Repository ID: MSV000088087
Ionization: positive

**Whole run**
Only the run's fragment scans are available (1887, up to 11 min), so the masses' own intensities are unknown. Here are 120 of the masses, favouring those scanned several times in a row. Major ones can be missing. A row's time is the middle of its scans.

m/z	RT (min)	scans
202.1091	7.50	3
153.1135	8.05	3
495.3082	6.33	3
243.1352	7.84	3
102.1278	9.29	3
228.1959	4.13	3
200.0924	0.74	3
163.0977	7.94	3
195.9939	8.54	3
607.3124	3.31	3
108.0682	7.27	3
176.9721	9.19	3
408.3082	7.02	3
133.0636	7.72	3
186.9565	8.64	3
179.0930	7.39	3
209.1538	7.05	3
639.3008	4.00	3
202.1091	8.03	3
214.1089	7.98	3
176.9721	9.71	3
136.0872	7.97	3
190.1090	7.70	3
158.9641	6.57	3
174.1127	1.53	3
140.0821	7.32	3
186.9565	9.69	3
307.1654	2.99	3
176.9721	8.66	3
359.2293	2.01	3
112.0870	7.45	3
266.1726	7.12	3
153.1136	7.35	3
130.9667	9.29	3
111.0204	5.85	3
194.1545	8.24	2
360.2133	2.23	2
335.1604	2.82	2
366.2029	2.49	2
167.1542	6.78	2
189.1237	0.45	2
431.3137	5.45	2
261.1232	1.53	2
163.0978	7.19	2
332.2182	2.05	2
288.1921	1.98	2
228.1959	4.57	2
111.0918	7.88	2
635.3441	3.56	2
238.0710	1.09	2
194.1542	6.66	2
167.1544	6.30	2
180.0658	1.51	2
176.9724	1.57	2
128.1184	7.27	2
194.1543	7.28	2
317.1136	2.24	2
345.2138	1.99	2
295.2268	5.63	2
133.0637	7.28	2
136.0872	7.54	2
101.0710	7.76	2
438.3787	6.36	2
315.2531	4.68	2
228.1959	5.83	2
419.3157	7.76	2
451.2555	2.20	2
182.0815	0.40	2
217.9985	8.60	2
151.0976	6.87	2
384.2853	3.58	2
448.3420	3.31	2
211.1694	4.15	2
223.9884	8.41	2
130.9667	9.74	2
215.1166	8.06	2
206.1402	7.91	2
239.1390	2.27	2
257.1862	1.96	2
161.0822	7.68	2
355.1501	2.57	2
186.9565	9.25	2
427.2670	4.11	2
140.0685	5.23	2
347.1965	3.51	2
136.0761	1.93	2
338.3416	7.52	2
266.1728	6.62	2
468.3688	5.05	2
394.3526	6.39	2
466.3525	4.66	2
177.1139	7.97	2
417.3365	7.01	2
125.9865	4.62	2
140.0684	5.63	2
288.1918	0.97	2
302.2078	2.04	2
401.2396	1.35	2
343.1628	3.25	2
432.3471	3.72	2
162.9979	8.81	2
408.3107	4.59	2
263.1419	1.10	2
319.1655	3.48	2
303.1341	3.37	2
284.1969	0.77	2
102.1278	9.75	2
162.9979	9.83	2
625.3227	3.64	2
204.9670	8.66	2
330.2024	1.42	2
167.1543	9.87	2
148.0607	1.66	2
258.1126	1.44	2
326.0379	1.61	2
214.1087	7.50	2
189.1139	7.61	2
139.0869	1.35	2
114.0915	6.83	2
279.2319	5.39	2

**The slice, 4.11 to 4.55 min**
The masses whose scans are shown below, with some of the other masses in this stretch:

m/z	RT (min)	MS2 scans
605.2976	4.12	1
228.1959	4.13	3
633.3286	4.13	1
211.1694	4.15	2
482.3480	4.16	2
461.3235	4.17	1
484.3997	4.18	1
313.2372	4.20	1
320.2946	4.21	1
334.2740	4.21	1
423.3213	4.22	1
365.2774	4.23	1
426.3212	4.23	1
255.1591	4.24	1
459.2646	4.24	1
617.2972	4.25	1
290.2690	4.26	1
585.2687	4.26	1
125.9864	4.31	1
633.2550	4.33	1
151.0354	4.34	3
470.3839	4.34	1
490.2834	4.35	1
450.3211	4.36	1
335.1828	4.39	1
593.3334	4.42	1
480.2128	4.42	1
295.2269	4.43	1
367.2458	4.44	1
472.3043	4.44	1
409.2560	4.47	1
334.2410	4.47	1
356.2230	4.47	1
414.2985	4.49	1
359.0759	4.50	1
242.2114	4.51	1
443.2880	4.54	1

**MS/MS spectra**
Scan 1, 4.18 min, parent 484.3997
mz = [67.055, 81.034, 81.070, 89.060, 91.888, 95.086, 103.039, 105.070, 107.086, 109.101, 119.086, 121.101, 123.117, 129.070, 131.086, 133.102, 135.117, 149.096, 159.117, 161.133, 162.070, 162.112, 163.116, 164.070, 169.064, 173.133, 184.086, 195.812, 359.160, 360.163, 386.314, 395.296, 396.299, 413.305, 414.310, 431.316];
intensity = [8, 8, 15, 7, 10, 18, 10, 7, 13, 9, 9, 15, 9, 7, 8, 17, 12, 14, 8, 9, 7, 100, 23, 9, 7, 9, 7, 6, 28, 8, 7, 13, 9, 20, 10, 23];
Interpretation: Ion formula probably C28H54NO5+. This spectrum alone may not be enough to confirm it. (p = 0.69).
Peak formulas, by exact mass:
- 67.055 C5H7+
- 81.034 C5H5O+
- 81.070 C6H9+
- 95.086 C7H11+
- 103.039 C4H7O3+
- 105.070 C8H9+
- 107.086 C8H11+
- 109.101 C8H13+
- 119.086 C9H11+
- 121.101 C9H13+
- 123.117 C9H15+
- 129.070 C10H9+
- 131.086 C10H11+
- 133.102 C10H13+
- 135.117 C10H15+
- 149.096 C10H13O+
- 159.117 C12H15+
- 161.133 C12H17+
- 162.112 C7H16NO3+
- 164.070 C9H10NO2+
- 169.064 C12H9O+
- 173.133 C13H17+

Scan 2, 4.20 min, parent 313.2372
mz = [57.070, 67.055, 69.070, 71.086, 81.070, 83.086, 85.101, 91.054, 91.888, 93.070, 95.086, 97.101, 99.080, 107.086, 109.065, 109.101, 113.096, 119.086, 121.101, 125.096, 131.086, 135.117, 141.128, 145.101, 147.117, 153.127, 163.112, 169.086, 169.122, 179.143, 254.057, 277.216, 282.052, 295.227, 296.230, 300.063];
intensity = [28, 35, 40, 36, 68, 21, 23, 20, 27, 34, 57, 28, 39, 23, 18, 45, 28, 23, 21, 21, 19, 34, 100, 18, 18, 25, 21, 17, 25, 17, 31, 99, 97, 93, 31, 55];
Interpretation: Likely formula C18H32O4 ([M+H]+, ion C18H33O4+). (p = 0.85).
Peak formulas, by exact mass:
- 57.070 C4H9+
- 67.055 C5H7+
- 69.070 C5H9+
- 71.086 C5H11+
- 81.070 C6H9+
- 83.086 C6H11+
- 85.101 C6H13+
- 91.054 C7H7+
- 93.070 C7H9+
- 95.086 C7H11+
- 97.101 C7H13+
- 99.080 C6H11O+
- 107.086 C8H11+
- 109.065 C7H9O+
- 109.101 C8H13+
- 113.096 C7H13O+
- 119.086 C9H11+
- 121.101 C9H13+
- 125.096 C8H13O+
- 131.086 C10H11+
- 135.117 C10H15+
- 141.128 C9H17O+
- 145.101 C11H13+
- 147.117 C11H15+
- 153.127 C10H17O+
- 163.112 C11H15O+
- 169.086 C9H13O3+
- 169.122 C10H17O2+
- 179.143 C12H19O+
- 277.216 C18H29O2+
- 295.227 C18H31O3+

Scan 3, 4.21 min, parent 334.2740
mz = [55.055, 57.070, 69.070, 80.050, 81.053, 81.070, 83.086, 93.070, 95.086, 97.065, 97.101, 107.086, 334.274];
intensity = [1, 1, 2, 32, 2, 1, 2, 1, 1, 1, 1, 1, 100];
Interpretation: [M]+ of C21H36NO2; probably 16-pyridin-1-ium-1-ylhexadecanoic acid, O=C(O)CCCCCCCCCCCCCCC[n+]1ccccc1 or a near isomer. (p = 0.73).
Peak formulas, by exact mass:
- 57.070 C4H9+
- 69.070 C5H9+
- 80.050 C5H6N+
- 83.086 C6H11+
- 334.274 C21H36NO2+ (precursor)

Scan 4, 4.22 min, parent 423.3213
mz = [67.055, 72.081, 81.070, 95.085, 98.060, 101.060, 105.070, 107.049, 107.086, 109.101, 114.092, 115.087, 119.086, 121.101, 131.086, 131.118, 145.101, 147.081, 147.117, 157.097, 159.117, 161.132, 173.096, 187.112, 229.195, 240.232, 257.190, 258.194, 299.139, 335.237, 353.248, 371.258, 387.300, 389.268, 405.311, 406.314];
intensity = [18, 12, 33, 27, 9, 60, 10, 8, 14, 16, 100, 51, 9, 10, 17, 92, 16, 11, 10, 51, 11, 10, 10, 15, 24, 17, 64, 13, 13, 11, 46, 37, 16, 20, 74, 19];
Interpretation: Likely formula C24H42N2O4 ([M+H]+, ion C24H43N2O4+). (p = 0.85).
Peak formulas, by exact mass:
- 67.055 C5H7+
- 72.081 C4H10N+
- 81.070 C6H9+
- 95.085 C7H11+
- 98.060 C5H8NO+
- 101.060 C5H9O2+
- 105.070 C8H9+
- 107.049 C7H7O+
- 107.086 C8H11+
- 109.101 C8H13+
- 114.092 C6H12NO+
- 115.087 C5H11N2O+
- 119.086 C9H11+
- 121.101 C9H13+
- 131.086 C10H11+
- 131.118 C6H15N2O+
- 145.101 C11H13+
- 147.081 C10H11O+
- 147.117 C11H15+
- 157.097 C7H13N2O2+
- 159.117 C12H15+
- 161.132 C12H17+
- 173.096 C12H13O+
- 187.112 C13H15O+
- 229.195 C17H25+
- 240.232 C15H30NO+
- 405.311 C24H41N2O3+

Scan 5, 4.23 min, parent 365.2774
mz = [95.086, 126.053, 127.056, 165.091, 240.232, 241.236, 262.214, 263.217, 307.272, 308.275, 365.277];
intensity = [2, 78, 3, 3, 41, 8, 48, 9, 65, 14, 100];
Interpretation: [M+Na]+ of C19H38N2O3: Lauramidopropyl betaine, CCCCCCCCCCCC(=O)NCCC[N+](C)(C)CC(=O)[O-], or an isomer much like it. (p = 0.92). Class: Carboxylic acids and derivatives.
Peak formulas, by exact mass:
- 126.053 C4H9NNaO2+
- 165.091 C10H13O2+
- 240.232 C15H30NO+
- 262.214 C15H29NNaO+
- 307.272 C17H36N2NaO+
- 365.277 C19H38N2NaO3+ (precursor)

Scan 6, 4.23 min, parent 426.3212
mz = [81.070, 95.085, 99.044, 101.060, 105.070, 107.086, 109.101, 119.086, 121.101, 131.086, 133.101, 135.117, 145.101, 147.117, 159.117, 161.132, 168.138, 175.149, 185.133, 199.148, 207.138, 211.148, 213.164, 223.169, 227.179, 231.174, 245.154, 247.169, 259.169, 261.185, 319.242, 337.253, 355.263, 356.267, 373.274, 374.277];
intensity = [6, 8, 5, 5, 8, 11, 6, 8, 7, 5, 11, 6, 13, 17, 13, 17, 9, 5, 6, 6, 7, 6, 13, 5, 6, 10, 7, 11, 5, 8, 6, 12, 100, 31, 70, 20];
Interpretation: [M+NH4]+ of C24H40O5: cholic acid, CC(CCC(=O)O)C1CCC2C3C(O)CC4CC(O)CCC4(C)C3CC(O)C12C, or an isomer much like it. (p = 0.99). Class: Steroids and steroid derivatives.
Peak formulas, by exact mass:
- 81.070 C6H9+
- 95.085 C7H11+
- 99.044 C5H7O2+
- 101.060 C5H9O2+
- 105.070 C8H9+
- 107.086 C8H11+
- 109.101 C8H13+
- 119.086 C9H11+
- 121.101 C9H13+
- 131.086 C10H11+
- 133.101 C10H13+
- 135.117 C10H15+
- 145.101 C11H13+
- 147.117 C11H15+
- 159.117 C12H15+
- 161.132 C12H17+
- 168.138 C10H18NO+
- 175.149 C13H19+
- 185.133 C14H17+
- 199.148 C15H19+
- 207.138 C13H19O2+
- 211.148 C16H19+
- 213.164 C16H21+
- 223.169 C14H23O2+
- 227.179 C17H23+
- 231.174 C16H23O+
- 337.253 C24H33O+
- 355.263 C24H35O2+
- 373.274 C24H37O3+
Structure candidates for C24H40O5 [M+NH4]+, most likely first:
- cholic acid, CC(CCC(=O)O)C1CCC2C3C(O)CC4CC(O)CCC4(C)C3CC(O)C12C: 45%
- Muricholic acid, CC(CCC(=O)O)C1CCC2C3C(O)C(O)C4CC(O)CCC4(C)C3CCC12C: 10%
- CC(CCC(=O)O)C1C(O)CC2C3C(O)CC4CCCCC4(C)C3CC(O)C21C: 7%
- CC(CCC(=O)O)C1CC(O)C2C3CCC4CC(O)CCC4(C)C3C(O)CC12C: 5%
- 1,3,12-Trihydroxycholan-24-oic acid, CC(CCC(=O)O)C1CCC2C3CCC4CC(O)CC(O)C4(C)C3CC(O)C12C: 4%
- none of these: 29%

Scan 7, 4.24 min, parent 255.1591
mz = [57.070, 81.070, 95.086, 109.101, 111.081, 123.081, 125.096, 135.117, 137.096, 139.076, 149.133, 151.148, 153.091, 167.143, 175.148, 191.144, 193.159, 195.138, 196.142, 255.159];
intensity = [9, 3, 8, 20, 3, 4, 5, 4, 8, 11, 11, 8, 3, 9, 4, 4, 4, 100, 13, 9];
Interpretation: Ion formula C14H23O4+; adduct and structure open. (p = 0.99).
Peak formulas, by exact mass:
- 57.070 C4H9+
- 95.086 C7H11+
- 109.101 C8H13+
- 125.096 C8H13O+
- 137.096 C9H13O+
- 139.076 C8H11O2+
- 149.133 C11H17+
- 151.148 C11H19+
- 167.143 C11H19O+
- 175.148 C13H19+
- 193.159 C13H21O+
- 195.138 C12H19O2+
- 255.159 C14H23O4+ (precursor)

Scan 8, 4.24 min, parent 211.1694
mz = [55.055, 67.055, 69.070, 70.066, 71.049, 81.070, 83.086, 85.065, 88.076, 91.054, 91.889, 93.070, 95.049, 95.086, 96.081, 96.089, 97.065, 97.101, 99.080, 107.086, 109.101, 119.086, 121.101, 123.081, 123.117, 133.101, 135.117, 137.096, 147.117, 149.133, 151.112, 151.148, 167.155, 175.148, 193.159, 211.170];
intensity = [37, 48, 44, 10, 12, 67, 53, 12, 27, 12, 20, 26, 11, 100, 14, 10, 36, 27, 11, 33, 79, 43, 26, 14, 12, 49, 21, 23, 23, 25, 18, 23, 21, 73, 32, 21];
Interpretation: Losses from the precursor: H2O to 193.159, 2 H2O to 175.148, C2H4O2 to 151.148. Fragments with one fitting formula: 167.155 C10H19N2+, 151.148 C11H19+, 151.112 C10H15O+, 149.133 C11H17+, 137.096 C9H13O+, 135.117 C10H15+, 123.117 C9H15+, 123.081 C8H11O+, 121.101 C9H13+, 109.101 C8H13+, 107.086 C8H11+, 99.080 C6H11O+, 97.101 C7H13+, 97.065 C6H9O+, 95.086 C7H11+, 95.049 C6H7O+, 93.070 C7H9+, 85.065 C5H9O+, 83.086 C6H11+, 81.070 C6H9+, 71.049 C4H7O+, 69.070 C5H9+, 67.055 C5H7+, 55.055 C4H7+.

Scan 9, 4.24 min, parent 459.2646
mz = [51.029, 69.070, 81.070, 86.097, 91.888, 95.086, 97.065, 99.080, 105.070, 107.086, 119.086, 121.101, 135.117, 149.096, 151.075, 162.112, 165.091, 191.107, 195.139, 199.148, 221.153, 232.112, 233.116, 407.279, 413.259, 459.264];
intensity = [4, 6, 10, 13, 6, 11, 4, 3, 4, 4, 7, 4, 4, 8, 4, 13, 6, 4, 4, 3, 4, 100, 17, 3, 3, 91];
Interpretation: Tentative formulas, best first: C29H35N2O3+ 0.85; C21H39N4O5S+ 0.09. Top candidate: [M+H]+ of C29H34N2O3. If C29H35N2O3+: peaks explained: 232.112 C17H14N+, 221.153 C14H21O2+, 165.091 C10H13O2+, 162.112 C7H16NO3+, 151.075 C9H11O2+, 149.096 C10H13O+, 119.086 C9H11+, 105.070 C8H9+, 95.086 C7H11+, 86.097 C5H12N+, 81.070 C6H9+, 69.070 C5H9+.

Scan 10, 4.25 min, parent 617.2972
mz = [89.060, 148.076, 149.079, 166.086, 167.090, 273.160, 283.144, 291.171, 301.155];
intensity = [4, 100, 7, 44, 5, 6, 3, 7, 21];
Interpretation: Ion formula probably C34H41N4O7+. This ion alone may not settle the call. (p = 0.74).
Peak formulas, by exact mass:
- 148.076 C9H10NO+
- 166.086 C9H12NO2+
- 273.160 C16H21N2O2+
- 291.171 C16H23N2O3+
- 301.155 C17H21N2O3+

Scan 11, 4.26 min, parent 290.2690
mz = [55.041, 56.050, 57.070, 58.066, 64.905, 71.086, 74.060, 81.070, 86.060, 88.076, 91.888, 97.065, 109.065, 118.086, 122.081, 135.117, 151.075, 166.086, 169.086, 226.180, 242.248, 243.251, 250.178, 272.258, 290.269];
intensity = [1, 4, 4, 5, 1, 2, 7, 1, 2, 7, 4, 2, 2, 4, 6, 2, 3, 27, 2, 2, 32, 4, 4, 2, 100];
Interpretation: Likely formula C16H35NO3 ([M+H]+, ion C16H36NO3+). (p = 0.85). Class: Organonitrogen compounds.
Peak formulas, by exact mass:
- 56.050 C3H6N+
- 57.070 C4H9+
- 58.066 C3H8N+
- 71.086 C5H11+
- 74.060 C3H8NO+
- 81.070 C6H9+
- 86.060 C4H8NO+
- 88.076 C4H10NO+
- 97.065 C6H9O+
- 109.065 C7H9O+
- 118.086 C5H12NO2+
- 122.081 C4H12NO3+
- 135.117 C10H15+
- 242.248 C15H32NO+
- 272.258 C16H34NO2+
- 290.269 C16H36NO3+ (precursor)
Structure candidates for C16H35NO3 [M+H]+, most likely first:
- N,N-bis(2-hydroxyethyl)dodecan-1-amine oxide, CCCCCCCCCCCC[N+]([O-])(CCO)CCO: 49%
- none of these: 51%

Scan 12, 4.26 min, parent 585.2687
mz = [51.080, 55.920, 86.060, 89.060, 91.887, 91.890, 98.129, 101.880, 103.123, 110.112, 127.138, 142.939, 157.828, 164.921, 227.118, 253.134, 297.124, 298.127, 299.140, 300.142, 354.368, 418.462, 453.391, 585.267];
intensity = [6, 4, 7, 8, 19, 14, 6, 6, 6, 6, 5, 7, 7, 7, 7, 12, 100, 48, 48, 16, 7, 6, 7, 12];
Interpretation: Fragments with one fitting formula: 103.123 C5H15N2+, 89.060 C4H9O2+, 86.060 C4H8NO+.

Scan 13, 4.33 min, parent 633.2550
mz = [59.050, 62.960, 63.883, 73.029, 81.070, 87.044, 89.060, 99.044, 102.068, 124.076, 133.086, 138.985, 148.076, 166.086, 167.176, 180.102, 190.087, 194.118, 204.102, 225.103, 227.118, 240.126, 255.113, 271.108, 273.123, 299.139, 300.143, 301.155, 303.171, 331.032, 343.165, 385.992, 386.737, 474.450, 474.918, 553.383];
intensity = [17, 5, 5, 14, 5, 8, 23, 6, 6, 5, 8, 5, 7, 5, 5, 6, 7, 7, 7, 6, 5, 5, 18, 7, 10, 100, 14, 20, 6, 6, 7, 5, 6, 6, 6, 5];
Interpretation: Fragments with one fitting formula: 133.086 C6H13O3+, 124.076 C7H10NO+, 99.044 C5H7O2+, 89.060 C4H9O2+, 87.044 C4H7O2+, 73.029 C3H5O2+, 59.050 C3H7O+. Commonly read as 89.060 (polyethylene glycol unit), though other structures fit.

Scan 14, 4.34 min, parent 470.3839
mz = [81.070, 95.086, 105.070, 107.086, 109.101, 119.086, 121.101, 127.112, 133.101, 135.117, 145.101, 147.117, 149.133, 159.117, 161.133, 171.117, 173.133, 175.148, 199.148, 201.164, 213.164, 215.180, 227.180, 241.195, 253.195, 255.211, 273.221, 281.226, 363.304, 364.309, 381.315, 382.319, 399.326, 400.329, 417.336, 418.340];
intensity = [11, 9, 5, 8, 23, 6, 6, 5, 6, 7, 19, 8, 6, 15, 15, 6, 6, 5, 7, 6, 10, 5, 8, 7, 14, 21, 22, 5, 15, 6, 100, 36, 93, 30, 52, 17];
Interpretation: Likely formula C27H48O5 ([M+NH4]+, ion C27H52NO5+). (p = 0.99). Class: Steroids and steroid derivatives.
Peak formulas, by exact mass:
- 81.070 C6H9+
- 95.086 C7H11+
- 105.070 C8H9+
- 107.086 C8H11+
- 109.101 C8H13+
- 119.086 C9H11+
- 121.101 C9H13+
- 127.112 C8H15O+
- 133.101 C10H13+
- 135.117 C10H15+
- 145.101 C11H13+
- 147.117 C11H15+
- 149.133 C11H17+
- 159.117 C12H15+
- 161.133 C12H17+
- 171.117 C13H15+
- 173.133 C13H17+
- 175.148 C13H19+
- 199.148 C15H19+
- 201.164 C15H21+
- 213.164 C16H21+
- 215.180 C16H23+
- 227.180 C17H23+
- 241.195 C18H25+
- 253.195 C19H25+
- 255.211 C19H27+
- 381.315 C27H41O+
- 399.326 C27H43O2+
- 417.336 C27H45O3+
Structure candidates for C27H48O5 [M+NH4]+, most likely first:
- 5beta-Bufol, CC(CCCC(C)(O)CO)C1CCC2C3C(O)CC4CC(O)CCC4(C)C3CC(O)C12C: 14%
- 5b-Cholestane-3a,7a,12a,24,25-pentol, CC(CCC(O)C(C)(C)O)C1CCC2C3C(O)CC4CC(O)CCC4(C)C3CC(O)C12C: 8%
- 5b-Cholestane-3a,7a,12a,23R,25-pentol, CC(CC(O)CC(C)(C)O)C1CCC2C3C(O)CC4CC(O)CCC4(C)C3CC(O)C12C: 5%
- 5beta-cholestane-3alpha,7alpha,12alpha,24,26-pentol, CC(CO)C(O)CCC(C)C1CCC2C3C(O)CC4CC(O)CCC4(C)C3CC(O)C12C: 4%
- none of these: 69%

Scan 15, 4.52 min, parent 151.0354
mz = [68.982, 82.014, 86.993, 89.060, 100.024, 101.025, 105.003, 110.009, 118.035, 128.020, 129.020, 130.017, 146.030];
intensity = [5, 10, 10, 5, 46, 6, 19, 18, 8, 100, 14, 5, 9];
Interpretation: Reads as magnesium adduct ion (MgC5H7N2O2+). (p = 0.79)

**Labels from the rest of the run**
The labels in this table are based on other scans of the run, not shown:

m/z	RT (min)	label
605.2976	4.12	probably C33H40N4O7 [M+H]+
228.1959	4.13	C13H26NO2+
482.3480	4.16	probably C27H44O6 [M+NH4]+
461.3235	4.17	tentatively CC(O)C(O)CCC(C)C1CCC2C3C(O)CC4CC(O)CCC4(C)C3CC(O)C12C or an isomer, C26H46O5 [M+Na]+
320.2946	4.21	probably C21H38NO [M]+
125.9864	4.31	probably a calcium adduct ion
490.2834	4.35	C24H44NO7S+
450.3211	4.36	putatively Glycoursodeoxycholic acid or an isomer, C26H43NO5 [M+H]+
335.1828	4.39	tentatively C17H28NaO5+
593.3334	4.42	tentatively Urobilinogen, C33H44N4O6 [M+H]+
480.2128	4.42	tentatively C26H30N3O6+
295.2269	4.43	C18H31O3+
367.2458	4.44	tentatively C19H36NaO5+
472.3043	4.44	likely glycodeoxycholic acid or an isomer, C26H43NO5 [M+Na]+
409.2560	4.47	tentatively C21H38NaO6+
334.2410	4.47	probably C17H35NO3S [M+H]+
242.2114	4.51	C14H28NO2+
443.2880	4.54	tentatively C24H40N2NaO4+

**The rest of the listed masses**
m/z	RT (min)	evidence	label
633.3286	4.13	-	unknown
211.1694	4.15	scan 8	unknown
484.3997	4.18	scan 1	tentatively C28H54NO5+
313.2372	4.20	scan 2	probably C18H32O4 [M+H]+
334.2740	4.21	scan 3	likely 16-pyridin-1-ium-1-ylhexadecanoic acid or an isomer, C21H36NO2 [M]+
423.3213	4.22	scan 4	probably C24H42N2O4 [M+H]+
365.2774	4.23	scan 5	Lauramidopropyl betaine or an isomer, C19H38N2O3 [M+Na]+, usually a lab contaminant
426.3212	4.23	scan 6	cholic acid or an isomer, C24H40O5 [M+NH4]+
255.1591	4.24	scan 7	C14H23O4+
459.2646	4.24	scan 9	unknown
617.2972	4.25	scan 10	tentatively C34H41N4O7+
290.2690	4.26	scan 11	probably C16H35NO3 [M+H]+
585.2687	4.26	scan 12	unknown
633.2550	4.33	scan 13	unknown
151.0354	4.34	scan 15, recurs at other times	probably a magnesium adduct ion (perhaps background, or a peak's tail)
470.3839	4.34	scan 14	probably C27H48O5 [M+NH4]+
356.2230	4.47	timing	probably [M+Na]+ of the molecule that gives 334.2410 (C17H35NO3S)
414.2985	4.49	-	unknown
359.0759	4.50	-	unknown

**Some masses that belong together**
- At 4.47 min, 2 masses probably come from one molecule, C17H35NO3S: 334.2410 [M+H]+ and 356.2230 [M+Na]+.